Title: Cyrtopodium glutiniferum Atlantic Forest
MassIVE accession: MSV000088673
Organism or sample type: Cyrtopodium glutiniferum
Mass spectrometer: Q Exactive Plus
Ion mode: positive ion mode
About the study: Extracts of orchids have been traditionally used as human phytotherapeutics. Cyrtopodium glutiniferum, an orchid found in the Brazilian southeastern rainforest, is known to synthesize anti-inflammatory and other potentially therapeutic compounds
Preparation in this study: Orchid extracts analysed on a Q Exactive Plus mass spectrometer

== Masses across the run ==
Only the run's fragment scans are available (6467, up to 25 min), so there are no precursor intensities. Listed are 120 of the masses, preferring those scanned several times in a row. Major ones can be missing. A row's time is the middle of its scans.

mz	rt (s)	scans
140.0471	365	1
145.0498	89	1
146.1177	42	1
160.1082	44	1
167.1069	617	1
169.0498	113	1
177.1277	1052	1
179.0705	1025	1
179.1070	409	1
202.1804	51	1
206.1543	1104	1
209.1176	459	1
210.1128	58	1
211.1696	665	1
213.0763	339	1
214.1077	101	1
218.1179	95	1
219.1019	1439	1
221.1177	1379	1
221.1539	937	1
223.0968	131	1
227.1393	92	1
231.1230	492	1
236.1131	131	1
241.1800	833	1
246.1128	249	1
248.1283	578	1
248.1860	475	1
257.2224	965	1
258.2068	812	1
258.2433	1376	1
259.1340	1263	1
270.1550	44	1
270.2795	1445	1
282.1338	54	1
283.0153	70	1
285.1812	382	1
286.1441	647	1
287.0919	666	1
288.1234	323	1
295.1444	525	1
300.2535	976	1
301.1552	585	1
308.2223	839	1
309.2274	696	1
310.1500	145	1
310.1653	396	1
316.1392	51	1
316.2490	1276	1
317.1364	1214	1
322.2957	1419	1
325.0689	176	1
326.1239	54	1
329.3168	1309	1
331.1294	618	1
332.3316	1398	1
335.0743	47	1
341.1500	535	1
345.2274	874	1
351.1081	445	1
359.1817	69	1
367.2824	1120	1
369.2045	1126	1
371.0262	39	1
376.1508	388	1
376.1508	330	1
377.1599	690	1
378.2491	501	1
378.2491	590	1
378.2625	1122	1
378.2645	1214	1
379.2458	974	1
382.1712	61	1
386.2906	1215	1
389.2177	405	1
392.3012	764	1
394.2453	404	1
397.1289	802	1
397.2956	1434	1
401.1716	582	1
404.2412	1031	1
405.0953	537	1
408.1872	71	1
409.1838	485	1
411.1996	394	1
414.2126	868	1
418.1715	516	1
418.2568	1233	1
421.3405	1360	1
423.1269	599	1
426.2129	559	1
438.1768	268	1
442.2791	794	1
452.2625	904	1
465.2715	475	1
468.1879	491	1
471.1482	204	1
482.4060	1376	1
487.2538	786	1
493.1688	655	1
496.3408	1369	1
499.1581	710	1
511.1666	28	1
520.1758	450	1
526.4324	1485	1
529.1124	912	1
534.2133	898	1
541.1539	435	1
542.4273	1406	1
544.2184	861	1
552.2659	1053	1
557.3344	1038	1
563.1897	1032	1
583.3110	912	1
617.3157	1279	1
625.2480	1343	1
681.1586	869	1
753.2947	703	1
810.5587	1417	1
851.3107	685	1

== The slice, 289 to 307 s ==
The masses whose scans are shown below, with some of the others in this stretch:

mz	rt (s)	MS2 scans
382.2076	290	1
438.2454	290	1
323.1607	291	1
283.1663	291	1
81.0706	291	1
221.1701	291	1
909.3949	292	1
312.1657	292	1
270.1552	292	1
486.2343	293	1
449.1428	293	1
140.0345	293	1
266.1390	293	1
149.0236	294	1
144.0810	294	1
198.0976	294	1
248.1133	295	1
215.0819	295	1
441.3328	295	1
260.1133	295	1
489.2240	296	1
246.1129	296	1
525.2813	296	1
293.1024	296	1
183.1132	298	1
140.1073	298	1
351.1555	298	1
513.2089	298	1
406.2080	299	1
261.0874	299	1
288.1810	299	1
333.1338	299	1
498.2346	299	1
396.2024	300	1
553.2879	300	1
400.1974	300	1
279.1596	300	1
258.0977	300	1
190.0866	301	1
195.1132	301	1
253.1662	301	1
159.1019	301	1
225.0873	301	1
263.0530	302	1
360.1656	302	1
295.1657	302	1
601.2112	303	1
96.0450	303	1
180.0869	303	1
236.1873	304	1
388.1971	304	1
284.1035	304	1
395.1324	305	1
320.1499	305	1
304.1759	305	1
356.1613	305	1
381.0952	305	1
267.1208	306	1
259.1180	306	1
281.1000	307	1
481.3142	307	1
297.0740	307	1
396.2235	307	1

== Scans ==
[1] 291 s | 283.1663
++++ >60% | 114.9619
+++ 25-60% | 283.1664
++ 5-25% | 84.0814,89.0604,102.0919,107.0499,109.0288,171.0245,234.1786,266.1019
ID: Ion formula probably C14H23N2O4+. This ion alone may not settle the call. Some main peaks are unassigned, so the spectrum may be mixed.

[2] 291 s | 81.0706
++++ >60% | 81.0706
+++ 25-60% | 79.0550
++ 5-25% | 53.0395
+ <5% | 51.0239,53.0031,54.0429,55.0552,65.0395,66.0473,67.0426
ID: Precursor loses C2H4 to 53.0395. By mass alone: 79.0550 C6H7+. No confident formula. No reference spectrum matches.

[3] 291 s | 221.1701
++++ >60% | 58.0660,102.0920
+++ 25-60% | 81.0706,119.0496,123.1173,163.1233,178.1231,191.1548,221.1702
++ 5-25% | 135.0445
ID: By mass alone: 102.0920 C5H12NO+. No confident formula. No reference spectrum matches.

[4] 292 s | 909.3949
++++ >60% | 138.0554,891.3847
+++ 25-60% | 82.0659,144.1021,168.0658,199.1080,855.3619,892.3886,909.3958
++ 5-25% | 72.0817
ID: By mass alone: 138.0554 C7H8NO2+, 82.0659 C5H8N+. No confident formula. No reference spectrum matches.

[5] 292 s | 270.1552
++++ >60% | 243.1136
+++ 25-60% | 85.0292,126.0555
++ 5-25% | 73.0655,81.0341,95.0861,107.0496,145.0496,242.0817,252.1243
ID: By mass alone: 73.0655 C4H9O+. No confident formula. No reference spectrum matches.

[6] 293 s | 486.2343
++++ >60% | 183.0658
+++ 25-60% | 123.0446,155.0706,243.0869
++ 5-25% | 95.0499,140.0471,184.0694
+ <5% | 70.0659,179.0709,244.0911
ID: Ion C23H36NO10+, likely [M+NH4]+ of C23H32O10; structure open. (p = 1.00).
Peaks: 243.0869 C11H15O6+; 183.0658 C9H11O4+; 155.0706 C8H11O3+; 123.0446 C7H7O2+; 95.0499 C6H7O+

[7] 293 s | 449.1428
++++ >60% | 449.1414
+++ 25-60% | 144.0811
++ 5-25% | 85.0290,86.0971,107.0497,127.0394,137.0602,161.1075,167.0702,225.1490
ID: By mass alone: 144.0811 C10H10N+, 127.0394 C6H7O3+, 107.0497 C7H7O+, 86.0971 C5H12N+, 85.0290 C4H5O2+. Often a marker: 86.0971 (leucine or isoleucine immonium); isomers are possible. No confident formula. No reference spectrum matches.

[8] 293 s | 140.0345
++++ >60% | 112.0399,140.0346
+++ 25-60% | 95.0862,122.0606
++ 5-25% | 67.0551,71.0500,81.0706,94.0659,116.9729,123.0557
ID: Composition C6H6NO3+; not identified further. May be an in-source fragment.

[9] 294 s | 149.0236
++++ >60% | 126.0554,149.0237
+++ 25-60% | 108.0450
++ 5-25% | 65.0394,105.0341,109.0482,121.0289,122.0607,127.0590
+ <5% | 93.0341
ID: Ion formula probably C8H5O3+. May be an in-source fragment.

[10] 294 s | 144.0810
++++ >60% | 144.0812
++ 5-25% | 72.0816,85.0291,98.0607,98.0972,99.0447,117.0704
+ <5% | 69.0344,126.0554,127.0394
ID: Ion formula probably C10H10N+. This scan alone may not settle the call.

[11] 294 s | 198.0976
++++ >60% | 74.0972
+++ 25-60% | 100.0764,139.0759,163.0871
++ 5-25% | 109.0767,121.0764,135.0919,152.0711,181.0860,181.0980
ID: Ion formula probably C6H16NO6+. Some main peaks are unassigned, so the spectrum may be mixed.

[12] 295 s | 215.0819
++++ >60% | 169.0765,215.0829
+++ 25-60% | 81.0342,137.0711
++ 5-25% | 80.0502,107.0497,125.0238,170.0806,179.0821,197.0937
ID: Ion C12H11N2O2+, likely [M+H]+ of C12H10N2O2; structure open. (p = 0.86).
Peaks: 215.0829 C12H11N2O2+ precursor; 169.0765 C11H9N2+ (CH2O2 lost); 107.0497 C7H7O+ (C5H4N2O lost); 81.0342 C5H5O+ (C7H6N2O lost); 80.0502 C5H6N+ (C7H5NO2 lost)
Structure candidates for C12H10N2O2 [M+H]+, most likely first: 4-methyl-2,2'-bipyridine-4'-carboxylic acid, Cc1ccnc(-c2cc(C(=O)O)ccn2)c1, p=0.20; 4,9-dihydro-3H-pyrido[3,4-b]indole-3-carboxylic acid, O=C(O)C1Cc2c([nH]c3ccccc23)C=N1, p=0.14; not listed, p=0.66

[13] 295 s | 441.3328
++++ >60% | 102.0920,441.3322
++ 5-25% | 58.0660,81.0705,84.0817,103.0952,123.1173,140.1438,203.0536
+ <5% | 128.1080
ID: Composition C24H45N2O5+; not identified further. (p = 0.97). Class: Piperidines.
Peaks: 441.3322 C24H45N2O5+ precursor; 140.1438 C9H18N+; 128.1080 C7H14NO+; 123.1173 C9H15+; 102.0920 C5H12NO+; 84.0817 C5H10N+; 81.0705 C6H9+; 58.0660 C3H8N+

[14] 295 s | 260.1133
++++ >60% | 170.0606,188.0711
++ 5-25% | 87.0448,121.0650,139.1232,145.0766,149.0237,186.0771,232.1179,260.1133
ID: Ion formula probably C11H18NO6+. (p = 0.82).
Peaks: 260.1133 C11H18NO6+ precursor; 188.0711 C11H10NO2+; 186.0771 C8H12NO4+ (C3H6O2 lost); 170.0606 C11H8NO+; 149.0237 C8H5O3+; 121.0650 C8H9O+ (C3H9NO5 lost); 87.0448 C4H7O2+ (C7H11NO4 lost)

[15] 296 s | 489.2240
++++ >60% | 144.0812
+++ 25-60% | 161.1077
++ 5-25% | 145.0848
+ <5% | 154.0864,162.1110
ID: By mass alone: 161.1077 C10H13N2+, 144.0812 C10H10N+. Candidate ion formulas, none certain: C25H33N2O8+ 0.32. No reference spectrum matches.

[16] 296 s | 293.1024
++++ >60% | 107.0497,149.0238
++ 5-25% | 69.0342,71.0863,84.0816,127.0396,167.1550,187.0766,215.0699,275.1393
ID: Ion formula probably C15H17O6+. (p = 0.84).
Peaks: 187.0766 C12H11O2+ (C3H6O4 lost); 149.0238 C8H5O3+ (C7H12O3 lost); 127.0396 C6H7O3+ (C9H10O3 lost); 107.0497 C7H7O+ (C8H10O5 lost); 71.0863 C5H11+; 69.0342 C4H5O+

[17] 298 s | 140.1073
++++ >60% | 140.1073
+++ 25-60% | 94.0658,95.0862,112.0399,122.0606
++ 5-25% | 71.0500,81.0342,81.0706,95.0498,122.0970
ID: Composition C8H14NO+; not identified further. (p = 0.94).
Peaks: 140.1073 C8H14NO+ precursor; 122.0970 C8H12N+ (H2O lost); 95.0862 C7H11+ (CH3NO lost); 95.0498 C6H7O+ (C2H7N lost); 94.0658 C6H8N+ (C2H6O lost); 81.0706 C6H9+ (C2H5NO lost); 81.0342 C5H5O+ (C3H9N lost); 71.0500 C4H7O+ (C4H7N lost)

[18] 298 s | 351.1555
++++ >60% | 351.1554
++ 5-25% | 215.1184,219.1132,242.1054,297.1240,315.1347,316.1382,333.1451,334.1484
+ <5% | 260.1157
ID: Composition C17H23N2O6+; not identified further. (p = 0.94).
Peaks: 351.1554 C17H23N2O6+ precursor; 333.1451 C17H21N2O5+ (H2O lost); 315.1347 C17H19N2O4+ (2 H2O lost); 297.1240 C17H17N2O3+ (3 H2O lost); 242.1054 C14H14N2O2+•; 219.1132 C12H15N2O2+ (C5H8O4 lost); 215.1184 C13H15N2O+ (C4H8O5 lost)

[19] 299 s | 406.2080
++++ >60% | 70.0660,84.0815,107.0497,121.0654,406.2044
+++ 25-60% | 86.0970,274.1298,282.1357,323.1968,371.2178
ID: By mass alone: 121.0654 C8H9O+, 107.0497 C7H7O+, 86.0970 C5H12N+, 84.0815 C5H10N+. Often a marker: 86.0970 (leucine or isoleucine immonium), 84.0815 (lysine or pipecolate immonium); isomers are possible. No confident formula. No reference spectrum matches.

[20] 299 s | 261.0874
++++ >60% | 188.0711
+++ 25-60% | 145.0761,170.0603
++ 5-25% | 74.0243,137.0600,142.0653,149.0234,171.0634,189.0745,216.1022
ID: Ion C13H13N2O4+, likely [M+H]+ of C13H12N2O4; structure open. (p = 0.83).
Peaks: 188.0711 C11H10NO2+ (C2H3NO2 lost); 170.0603 C11H8NO+ (C2H5NO3 lost); 149.0234 C8H5O3+ (C5H8N2O lost); 145.0761 C9H9N2+ (C4H4O4 lost); 142.0653 C10H8N+ (C3H5NO4 lost); 137.0600 C8H9O2+ (C5H4N2O2 lost); 74.0243 C2H4NO2+ (C11H9NO2 lost)
Structure candidates for C13H12N2O4 [M+H]+, most likely first: O=C(O)C1Cc2c([nH]c3ccccc23)C(C(=O)O)N1, p=0.10; not listed, p=0.90

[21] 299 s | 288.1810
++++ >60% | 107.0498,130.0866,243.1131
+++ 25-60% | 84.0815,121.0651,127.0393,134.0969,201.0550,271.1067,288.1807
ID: By mass alone: 130.0866 C6H12NO2+, 127.0393 C6H7O3+, 84.0815 C5H10N+. Often a marker: 84.0815 (lysine or pipecolate immonium); isomers are possible. No confident formula. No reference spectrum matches.

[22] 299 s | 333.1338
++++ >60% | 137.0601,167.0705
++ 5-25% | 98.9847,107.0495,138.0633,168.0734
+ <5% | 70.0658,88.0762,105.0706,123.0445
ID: Composition C18H21O6+; not identified further. (p = 1.00).
Peaks: 167.0705 C9H11O3+ (C9H10O3 lost); 137.0601 C8H9O2+ (C10H12O4 lost); 107.0495 C7H7O+

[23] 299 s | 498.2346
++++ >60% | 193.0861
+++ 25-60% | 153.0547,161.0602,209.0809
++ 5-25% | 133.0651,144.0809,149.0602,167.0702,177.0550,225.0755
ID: Composition C24H36NO10+; not identified further. (p = 0.96).
Peaks: 209.0809 C11H13O4+; 193.0861 C11H13O3+; 177.0550 C10H9O3+; 167.0702 C9H11O3+; 161.0602 C10H9O2+; 153.0547 C8H9O3+; 149.0602 C9H9O2+; 133.0651 C9H9O+

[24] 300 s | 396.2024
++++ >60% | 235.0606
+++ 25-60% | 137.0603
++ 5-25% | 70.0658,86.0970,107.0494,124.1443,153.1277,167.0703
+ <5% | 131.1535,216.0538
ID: Ion formula probably C20H30NO7+. (p = 0.61).
Peaks: 235.0606 C12H11O5+ (C8H19NO2 lost); 167.0703 C9H11O3+; 153.1277 C10H17O+; 137.0603 C8H9O2+; 107.0494 C7H7O+
Structure candidates for C20H26O7 [M+NH4]+, most likely first: 4,7,9,9'-Tetrahydroxy-3,3'-dimethoxy-8-O-4'-neolignan, COc1cc(C(O)C(CO)Oc2ccc(CCCO)cc2OC)ccc1O, p=0.15; not listed, p=0.85

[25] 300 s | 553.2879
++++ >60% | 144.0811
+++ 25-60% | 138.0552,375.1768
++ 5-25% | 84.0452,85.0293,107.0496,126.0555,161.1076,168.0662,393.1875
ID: By mass alone: 168.0662 C8H10NO3+, 144.0811 C10H10N+, 138.0552 C7H8NO2+, 126.0555 C6H8NO2+, 107.0496 C7H7O+, 85.0293 C4H5O2+, 84.0452 C4H6NO+. No confident formula. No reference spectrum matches.

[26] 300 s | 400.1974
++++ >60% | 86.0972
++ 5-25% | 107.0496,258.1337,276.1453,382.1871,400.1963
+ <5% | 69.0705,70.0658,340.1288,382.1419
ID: Composition C19H30NO8+; not identified further. (p = 0.99).
Peaks: 400.1963 C19H30NO8+ precursor; 382.1871 C19H28NO7+ (H2O lost); 276.1453 C12H22NO6+ (C7H8O2 lost); 107.0496 C7H7O+; 86.0972 C5H12N+; 70.0658 C4H8N+

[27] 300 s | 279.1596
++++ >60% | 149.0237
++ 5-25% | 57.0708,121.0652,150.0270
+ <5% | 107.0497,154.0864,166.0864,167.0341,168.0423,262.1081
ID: Ion C16H23O4+, likely [M+H]+ of C16H22O4; structure open. (p = 0.96). Class: Benzene and substituted derivatives.
Peaks: 167.0341 C8H7O4+ (C8H16 lost); 149.0237 C8H5O3+ (C8H18O lost); 121.0652 C8H9O+ (C8H14O3 lost); 57.0708 C4H9+

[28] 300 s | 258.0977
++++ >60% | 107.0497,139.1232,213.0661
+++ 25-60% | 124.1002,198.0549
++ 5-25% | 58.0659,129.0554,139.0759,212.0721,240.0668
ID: By mass alone: 139.0759 C8H11O2+, 129.0554 C6H9O3+, 107.0497 C7H7O+, 58.0659 C3H8N+. No confident formula. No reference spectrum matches.

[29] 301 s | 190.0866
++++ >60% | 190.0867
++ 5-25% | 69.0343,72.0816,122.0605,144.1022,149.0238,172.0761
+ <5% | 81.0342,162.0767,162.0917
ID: Composition C11H12NO2+; not identified further. (p = 0.97).
Peaks: 190.0867 C11H12NO2+ precursor; 172.0761 C11H10NO+ (H2O lost); 162.0917 C10H12NO+ (CO lost); 122.0605 C7H8NO+ (C4H4O lost); 81.0342 C5H5O+ (C6H7NO lost); 69.0343 C4H5O+ (C7H7NO lost)

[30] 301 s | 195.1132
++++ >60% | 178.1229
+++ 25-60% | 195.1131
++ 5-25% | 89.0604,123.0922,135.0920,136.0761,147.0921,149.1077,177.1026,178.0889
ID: Composition C10H15N2O2+; not identified further.

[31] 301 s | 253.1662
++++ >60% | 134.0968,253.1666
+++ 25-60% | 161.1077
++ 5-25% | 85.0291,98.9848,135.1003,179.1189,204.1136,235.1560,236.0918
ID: Candidate ion formulas, none certain: C12H21N4O2+ 0.93. If right, neutral C12H20N4O2, [M+H]+. Assuming C12H21N4O2+: fragment formulas: 235.1560 C12H19N4O+, 204.1136 C11H14N3O+, 179.1189 C10H15N2O+, 161.1077 C10H13N2+, 134.0968 C9H12N+, 85.0291 C4H5O2+. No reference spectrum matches.

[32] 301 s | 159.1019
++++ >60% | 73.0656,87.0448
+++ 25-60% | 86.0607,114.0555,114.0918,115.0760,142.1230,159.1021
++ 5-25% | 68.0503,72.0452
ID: By mass alone: 115.0760 C6H11O2+, 114.0918 C6H12NO+, 114.0555 C5H8NO2+, 87.0448 C4H7O2+, 86.0607 C4H8NO+, 73.0656 C4H9O+. No confident formula. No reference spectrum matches.

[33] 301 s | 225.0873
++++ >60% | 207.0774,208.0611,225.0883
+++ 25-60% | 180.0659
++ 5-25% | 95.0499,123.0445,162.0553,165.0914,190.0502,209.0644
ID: Ion C10H13N2O4+, likely [M+H]+ of C10H12N2O4; structure open. (p = 0.72).
Peaks: 225.0883 C10H13N2O4+ precursor; 208.0611 C10H10NO4+ (NH3 lost); 207.0774 C10H11N2O3+ (H2O lost); 190.0502 C10H8NO3+ (H2O + NH3 lost); 180.0659 C9H10NO3+ (CH3NO lost); 162.0553 C9H8NO2+ (CH5NO2 lost); 123.0445 C7H7O2+ (C3H6N2O2 lost); 95.0499 C6H7O+ (C4H6N2O3 lost)

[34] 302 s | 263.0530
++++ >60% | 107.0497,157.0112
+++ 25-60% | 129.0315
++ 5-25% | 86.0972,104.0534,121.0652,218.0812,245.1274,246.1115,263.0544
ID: Ion formula probably C11H12NaO6+. (p = 0.51).
Peaks: 263.0544 C11H12NaO6+ precursor; 157.0112 C4H6NaO5+ (C7H6O lost); 129.0315 C7H6NaO+ (C4H6O5 lost); 121.0652 C8H9O+ (C3H3NaO5 lost); 107.0497 C7H7O+ (C4H5NaO5 lost)

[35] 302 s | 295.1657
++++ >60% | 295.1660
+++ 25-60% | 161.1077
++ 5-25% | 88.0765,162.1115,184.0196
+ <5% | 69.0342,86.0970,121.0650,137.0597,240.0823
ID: Ion C15H23N2O4+, likely [M+H]+ of C15H22N2O4; structure open. This scan alone may not settle the call. (p = 0.72).
Peaks: 295.1660 C15H23N2O4+ precursor; 161.1077 C10H13N2+ (C5H10O4 lost); 137.0597 C8H9O2+ (C7H14N2O2 lost); 121.0650 C8H9O+ (C7H14N2O3 lost); 88.0765 C4H10NO+; 86.0970 C5H12N+; 69.0342 C4H5O+

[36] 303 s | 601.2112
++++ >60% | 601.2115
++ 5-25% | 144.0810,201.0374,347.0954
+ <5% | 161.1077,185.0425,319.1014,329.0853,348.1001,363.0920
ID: Ion C25H38NaO15+, likely [M+Na]+ of C25H38O15; structure open.

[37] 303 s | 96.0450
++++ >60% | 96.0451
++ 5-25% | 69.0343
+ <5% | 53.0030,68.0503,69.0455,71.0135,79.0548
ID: Precursor loses HCN to 69.0343, CO to 68.0503. By mass alone: 69.0343 C4H5O+, 68.0503 C4H6N+. No confident formula. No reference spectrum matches.

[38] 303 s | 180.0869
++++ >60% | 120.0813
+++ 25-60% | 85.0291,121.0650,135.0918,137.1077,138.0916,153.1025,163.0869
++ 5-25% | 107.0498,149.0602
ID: Ion formula probably C6H14NO5+. This scan alone may not settle the call. Some main peaks are unassigned, so the spectrum may be mixed.

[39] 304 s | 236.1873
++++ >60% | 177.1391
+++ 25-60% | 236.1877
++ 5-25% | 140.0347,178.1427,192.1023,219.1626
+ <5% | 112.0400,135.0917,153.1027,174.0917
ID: Ion C12H22N5+, likely [M+H]+ of C12H21N5; structure open. This scan alone may not settle the call. (p = 0.91).
Peaks: 236.1877 C12H22N5+ precursor; 177.1391 C11H17N2+ (CH5N3 lost); 135.0917 C8H11N2+ (C4H11N3 lost)

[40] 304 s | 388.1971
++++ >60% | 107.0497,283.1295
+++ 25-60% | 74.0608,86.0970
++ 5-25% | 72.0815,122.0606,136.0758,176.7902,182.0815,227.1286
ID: Ion formula probably C18H30NO8+. (p = 0.63).
Peaks: 227.1286 C12H19O4+ (C6H11NO4 lost); 182.0815 C9H12NO3+; 136.0758 C8H10NO+; 122.0606 C7H8NO+; 107.0497 C7H7O+; 86.0970 C5H12N+; 74.0608 C3H8NO+; 72.0815 C4H10N+

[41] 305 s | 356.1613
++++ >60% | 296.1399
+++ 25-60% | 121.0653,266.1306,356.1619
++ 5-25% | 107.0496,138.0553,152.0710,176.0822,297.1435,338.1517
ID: Composition C19H22N3O4+; not identified further. (p = 0.98).
Peaks: 356.1619 C19H22N3O4+ precursor; 338.1517 C19H20N3O3+ (H2O lost); 296.1399 C17H18N3O2+ (C2H4O2 lost); 266.1306 C16H16N3O+ (C3H6O3 lost); 176.0822 C9H10N3O+ (C10H12O3 lost); 152.0710 C8H10NO2+; 138.0553 C7H8NO2+; 121.0653 C8H9O+; 107.0496 C7H7O+

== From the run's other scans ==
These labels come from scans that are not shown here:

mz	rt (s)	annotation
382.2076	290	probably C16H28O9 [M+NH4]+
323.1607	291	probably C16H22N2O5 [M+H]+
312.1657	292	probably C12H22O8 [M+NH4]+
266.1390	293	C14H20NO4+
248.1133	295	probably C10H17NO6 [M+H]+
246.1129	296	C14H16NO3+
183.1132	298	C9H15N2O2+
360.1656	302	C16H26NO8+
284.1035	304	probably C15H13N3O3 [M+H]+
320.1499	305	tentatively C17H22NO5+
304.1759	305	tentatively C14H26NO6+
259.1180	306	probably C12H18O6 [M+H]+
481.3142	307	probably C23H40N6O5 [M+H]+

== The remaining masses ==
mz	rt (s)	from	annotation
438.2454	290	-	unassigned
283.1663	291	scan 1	tentatively C14H23N2O4+ (the spectrum may be mixed)
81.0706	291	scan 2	unassigned
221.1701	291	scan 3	unassigned
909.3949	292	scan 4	unassigned
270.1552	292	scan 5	unassigned
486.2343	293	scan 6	probably C23H32O10 [M+NH4]+
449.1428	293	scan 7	unassigned
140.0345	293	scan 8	probably C6H6NO3+
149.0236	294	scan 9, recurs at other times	tentatively C8H5O3+ (perhaps background, or a peak's tail)
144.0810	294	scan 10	tentatively C10H10N+
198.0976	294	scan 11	tentatively C6H16NO6+ (the spectrum may be mixed)
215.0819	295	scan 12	probably C12H10N2O2 [M+H]+
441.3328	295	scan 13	C24H45N2O5+
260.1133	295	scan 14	tentatively C11H18NO6+
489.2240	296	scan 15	unassigned
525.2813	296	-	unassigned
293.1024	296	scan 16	tentatively C15H17O6+
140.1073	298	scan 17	C8H14NO+
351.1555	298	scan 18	C17H23N2O6+
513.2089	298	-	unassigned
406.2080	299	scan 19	unassigned
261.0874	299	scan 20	probably C13H12N2O4 [M+H]+
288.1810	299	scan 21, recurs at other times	unassigned (perhaps background, or a peak's tail)
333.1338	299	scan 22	C18H21O6+
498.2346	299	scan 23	C24H36NO10+
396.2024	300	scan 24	tentatively C20H30NO7+
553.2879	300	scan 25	unassigned
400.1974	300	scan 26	C19H30NO8+
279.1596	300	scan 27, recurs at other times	probably C16H22O4 [M+H]+ (perhaps background, or a peak's tail)
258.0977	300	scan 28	unassigned
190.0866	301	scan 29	C11H12NO2+
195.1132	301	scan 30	probably C10H15N2O2+
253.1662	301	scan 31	unassigned
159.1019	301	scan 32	unassigned
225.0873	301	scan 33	probably C10H12N2O4 [M+H]+
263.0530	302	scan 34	tentatively C11H12NaO6+
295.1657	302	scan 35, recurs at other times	probably C15H22N2O4 [M+H]+ (perhaps background, or a peak's tail)
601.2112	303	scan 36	probably C25H38O15 [M+Na]+
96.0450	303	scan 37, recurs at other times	unassigned (perhaps background, or a peak's tail)
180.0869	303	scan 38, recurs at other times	tentatively C6H14NO5+ (the spectrum may be mixed) (perhaps background, or a peak's tail)
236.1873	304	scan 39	probably C12H21N5 [M+H]+
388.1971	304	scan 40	tentatively C18H30NO8+
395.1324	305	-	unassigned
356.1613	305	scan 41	C19H22N3O4+
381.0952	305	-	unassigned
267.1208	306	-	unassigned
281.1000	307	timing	probably [M+Na]+ of the molecule that gives 259.1180 (C12H18O6)
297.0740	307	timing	probably [M+K]+ of the molecule that gives 259.1180 (C12H18O6)
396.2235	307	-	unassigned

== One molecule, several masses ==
- At 306 s, 3 masses probably come from one molecule, C12H18O6: 259.1180 [M+H]+, 281.1000 [M+Na]+ and 297.0740 [M+K]+.